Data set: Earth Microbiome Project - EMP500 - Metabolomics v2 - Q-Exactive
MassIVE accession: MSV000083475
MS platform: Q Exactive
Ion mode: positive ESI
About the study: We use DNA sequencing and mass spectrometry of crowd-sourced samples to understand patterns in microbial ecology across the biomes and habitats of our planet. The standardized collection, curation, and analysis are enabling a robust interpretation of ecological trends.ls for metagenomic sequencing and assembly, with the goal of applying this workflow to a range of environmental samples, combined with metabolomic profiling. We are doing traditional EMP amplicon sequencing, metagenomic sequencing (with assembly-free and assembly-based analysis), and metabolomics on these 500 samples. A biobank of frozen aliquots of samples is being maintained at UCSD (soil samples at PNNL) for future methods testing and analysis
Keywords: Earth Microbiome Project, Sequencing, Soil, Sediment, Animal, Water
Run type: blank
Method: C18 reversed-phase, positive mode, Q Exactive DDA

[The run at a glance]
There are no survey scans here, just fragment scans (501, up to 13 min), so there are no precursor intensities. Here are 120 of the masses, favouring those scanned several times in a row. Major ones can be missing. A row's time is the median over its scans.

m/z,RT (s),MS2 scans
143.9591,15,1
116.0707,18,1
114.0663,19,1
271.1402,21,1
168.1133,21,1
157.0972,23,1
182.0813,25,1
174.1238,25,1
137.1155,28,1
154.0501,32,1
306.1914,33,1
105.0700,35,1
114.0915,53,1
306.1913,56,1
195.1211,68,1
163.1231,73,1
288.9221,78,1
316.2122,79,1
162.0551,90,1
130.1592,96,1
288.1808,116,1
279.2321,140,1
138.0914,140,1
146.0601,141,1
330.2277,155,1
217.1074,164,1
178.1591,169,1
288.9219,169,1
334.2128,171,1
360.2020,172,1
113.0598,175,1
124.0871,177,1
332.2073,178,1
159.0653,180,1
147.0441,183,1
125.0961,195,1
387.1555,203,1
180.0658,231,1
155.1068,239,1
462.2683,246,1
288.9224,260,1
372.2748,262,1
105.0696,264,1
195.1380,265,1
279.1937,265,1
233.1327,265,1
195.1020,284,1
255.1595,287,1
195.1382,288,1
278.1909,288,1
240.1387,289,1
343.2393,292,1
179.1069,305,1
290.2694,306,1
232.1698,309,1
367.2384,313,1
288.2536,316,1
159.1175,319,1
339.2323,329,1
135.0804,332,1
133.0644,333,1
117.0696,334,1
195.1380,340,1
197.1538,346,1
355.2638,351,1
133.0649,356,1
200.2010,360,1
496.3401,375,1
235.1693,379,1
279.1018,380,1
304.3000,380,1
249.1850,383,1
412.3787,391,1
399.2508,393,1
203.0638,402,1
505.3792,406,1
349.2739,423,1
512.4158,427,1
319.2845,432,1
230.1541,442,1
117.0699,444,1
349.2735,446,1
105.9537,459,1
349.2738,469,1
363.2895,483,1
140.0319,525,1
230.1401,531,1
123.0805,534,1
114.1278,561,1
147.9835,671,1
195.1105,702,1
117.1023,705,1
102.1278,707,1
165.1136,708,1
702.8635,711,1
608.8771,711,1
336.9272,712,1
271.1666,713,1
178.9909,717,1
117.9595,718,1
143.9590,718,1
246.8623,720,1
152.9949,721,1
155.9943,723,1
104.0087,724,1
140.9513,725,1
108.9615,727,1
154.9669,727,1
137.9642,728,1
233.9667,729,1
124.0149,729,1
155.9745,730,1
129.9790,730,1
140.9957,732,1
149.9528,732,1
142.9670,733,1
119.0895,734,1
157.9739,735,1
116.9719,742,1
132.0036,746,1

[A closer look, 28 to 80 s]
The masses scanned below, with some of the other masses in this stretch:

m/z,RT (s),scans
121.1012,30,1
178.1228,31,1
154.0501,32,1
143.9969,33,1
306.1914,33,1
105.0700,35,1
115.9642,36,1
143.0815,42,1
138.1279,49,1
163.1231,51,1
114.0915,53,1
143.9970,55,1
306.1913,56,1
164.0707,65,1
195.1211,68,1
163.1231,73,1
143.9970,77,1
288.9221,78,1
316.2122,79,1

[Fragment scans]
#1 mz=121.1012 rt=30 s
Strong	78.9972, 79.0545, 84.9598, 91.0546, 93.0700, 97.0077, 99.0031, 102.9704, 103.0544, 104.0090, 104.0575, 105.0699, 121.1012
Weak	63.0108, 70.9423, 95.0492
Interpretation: The ion is C9H13+. A better scan would help confirm this.

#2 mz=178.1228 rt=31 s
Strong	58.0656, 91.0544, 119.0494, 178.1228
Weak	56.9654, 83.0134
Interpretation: The ion is C11H16NO+. (p = 1.00). Class: Benzene and substituted derivatives.
Ranked candidates for C11H16NO [M]+: (3-formylphenyl)methyl-trimethylazanium, C[N+](C)(C)Cc1cccc(C=O)c1 0.34 | (2-formylphenyl)methyl-trimethylazanium, C[N+](C)(C)Cc1ccccc1C=O 0.27 | trimethyl(phenacyl)azanium, C[N+](C)(C)CC(=O)c1ccccc1 0.16 | (4-formylphenyl)methyl-trimethylazanium, C[N+](C)(C)Cc1ccc(C=O)cc1 0.04 | something else 0.19
Fragment ions: m/z 58.0656 C3H8N+ loss of C8H8O | m/z 91.0544 C7H7+ loss of C4H9NO | m/z 119.0494 C8H7O+ loss of C3H9N | m/z 178.1228 C11H16NO+ (precursor)

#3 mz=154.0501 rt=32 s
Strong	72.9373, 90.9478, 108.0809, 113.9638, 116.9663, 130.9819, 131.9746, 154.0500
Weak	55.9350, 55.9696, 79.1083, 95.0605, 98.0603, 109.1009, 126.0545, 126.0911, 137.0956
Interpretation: Reads as inorganic or metal-containing ion. (p = 0.80)

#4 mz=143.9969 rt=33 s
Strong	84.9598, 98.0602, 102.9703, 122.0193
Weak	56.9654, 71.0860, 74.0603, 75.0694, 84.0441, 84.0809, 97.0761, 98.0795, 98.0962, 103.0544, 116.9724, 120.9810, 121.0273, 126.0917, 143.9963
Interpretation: Reads as inorganic or metal-containing ion. (p = 0.80)

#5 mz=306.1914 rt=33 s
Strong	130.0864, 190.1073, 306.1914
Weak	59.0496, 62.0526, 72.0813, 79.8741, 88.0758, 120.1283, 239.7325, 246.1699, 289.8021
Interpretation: Formula candidates: C14H28NO6+, score 0.89. Under C14H28NO6+: peaks explained: 246.1699 C12H24NO4+, 190.1073 C8H16NO4+, 130.0864 C6H12NO2+, 88.0758 C4H10NO+, 59.0496 C3H7O+. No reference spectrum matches.

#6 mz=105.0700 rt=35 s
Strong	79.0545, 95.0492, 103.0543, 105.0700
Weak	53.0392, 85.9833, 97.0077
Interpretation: The ion is C8H9+.

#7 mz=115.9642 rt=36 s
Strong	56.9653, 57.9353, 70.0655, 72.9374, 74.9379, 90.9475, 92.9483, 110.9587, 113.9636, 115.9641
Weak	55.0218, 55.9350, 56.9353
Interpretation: Reads as inorganic or metal-containing ion. A better scan would help confirm this. (p = 0.78)

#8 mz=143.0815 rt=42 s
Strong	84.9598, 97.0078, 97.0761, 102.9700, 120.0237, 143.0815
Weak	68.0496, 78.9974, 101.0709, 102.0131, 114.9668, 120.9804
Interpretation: Tentative composition C6H11N2O2+. Much of the strong signal is not assigned to this ion.

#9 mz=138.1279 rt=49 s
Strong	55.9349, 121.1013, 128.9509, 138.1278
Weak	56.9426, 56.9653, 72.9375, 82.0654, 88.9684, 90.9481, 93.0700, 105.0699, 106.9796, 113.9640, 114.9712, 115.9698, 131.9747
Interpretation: The ion is C9H16N+. A better scan would help confirm this.

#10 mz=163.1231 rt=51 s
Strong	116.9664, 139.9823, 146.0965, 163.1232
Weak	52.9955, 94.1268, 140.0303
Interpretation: Tentative composition C10H15N2+.

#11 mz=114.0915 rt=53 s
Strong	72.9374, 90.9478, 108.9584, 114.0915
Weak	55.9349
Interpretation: Tentative composition C6H12NO+. Much of the strong signal is not assigned to this ion.

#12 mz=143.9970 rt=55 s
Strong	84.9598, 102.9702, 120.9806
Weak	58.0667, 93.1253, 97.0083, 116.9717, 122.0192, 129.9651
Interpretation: Reads as inorganic or metal-containing ion. (p = 0.80)

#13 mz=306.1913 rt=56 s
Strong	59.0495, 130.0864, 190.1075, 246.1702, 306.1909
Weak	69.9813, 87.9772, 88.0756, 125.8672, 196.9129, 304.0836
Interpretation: Losses from the precursor: C2H4O2 to 246.1702. Formula candidates: C14H28NO6+, score 0.84. Under C14H28NO6+: assigned ions: 246.1702 C12H24NO4+, 190.1075 C8H16NO4+, 130.0864 C6H12NO2+, 88.0756 C4H10NO+, 59.0495 C3H7O+. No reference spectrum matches.

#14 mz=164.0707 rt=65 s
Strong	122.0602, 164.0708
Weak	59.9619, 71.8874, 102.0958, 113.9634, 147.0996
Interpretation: C9H10NO2+; most likely C9H9NO2 as [M+H]+. No structure assigned.

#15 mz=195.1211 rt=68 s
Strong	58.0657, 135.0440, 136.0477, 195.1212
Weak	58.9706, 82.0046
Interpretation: Tentative composition C11H16NO2+. The selected precursor is its M+1 isotope peak.

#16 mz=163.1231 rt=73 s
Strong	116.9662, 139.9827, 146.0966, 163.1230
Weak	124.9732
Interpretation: C10H15N2+; most likely C10H14N2 as [M+H]+. No structure assigned.

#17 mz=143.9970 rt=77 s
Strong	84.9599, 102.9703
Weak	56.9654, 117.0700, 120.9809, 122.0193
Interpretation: Reads as inorganic or metal-containing ion. (p = 0.80)

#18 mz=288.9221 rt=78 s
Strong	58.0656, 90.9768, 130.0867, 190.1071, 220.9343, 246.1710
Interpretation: Reads as inorganic or metal-containing ion. (p = 0.80)

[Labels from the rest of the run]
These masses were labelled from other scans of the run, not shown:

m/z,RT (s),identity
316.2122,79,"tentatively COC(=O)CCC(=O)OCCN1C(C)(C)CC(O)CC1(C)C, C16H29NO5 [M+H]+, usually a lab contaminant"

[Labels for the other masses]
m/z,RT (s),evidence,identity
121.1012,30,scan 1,probably C9H13+
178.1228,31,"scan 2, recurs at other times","C11H16NO+ (perhaps background, or a peak's tail)"
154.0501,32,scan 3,probably an inorganic or metal-containing ion
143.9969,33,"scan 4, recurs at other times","probably an inorganic or metal-containing ion (perhaps background, or a peak's tail)"
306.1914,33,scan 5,unassigned
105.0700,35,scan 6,probably C8H9+
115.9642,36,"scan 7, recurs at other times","probably an inorganic or metal-containing ion (perhaps background, or a peak's tail)"
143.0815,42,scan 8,tentatively C6H11N2O2+ (the spectrum may be mixed)
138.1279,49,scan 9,probably C9H16N+
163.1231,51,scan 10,tentatively C10H15N2+
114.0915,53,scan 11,tentatively C6H12NO+ (the spectrum may be mixed)
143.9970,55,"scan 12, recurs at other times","probably an inorganic or metal-containing ion (perhaps background, or a peak's tail)"
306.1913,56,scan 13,unassigned
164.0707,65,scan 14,probably C9H9NO2 [M+H]+
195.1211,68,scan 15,perhaps an isotope peak of C11H16NO2+
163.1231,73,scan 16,probably C10H14N2 [M+H]+
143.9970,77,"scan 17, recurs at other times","probably an inorganic or metal-containing ion (perhaps background, or a peak's tail)"
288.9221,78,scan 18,probably an inorganic or metal-containing ion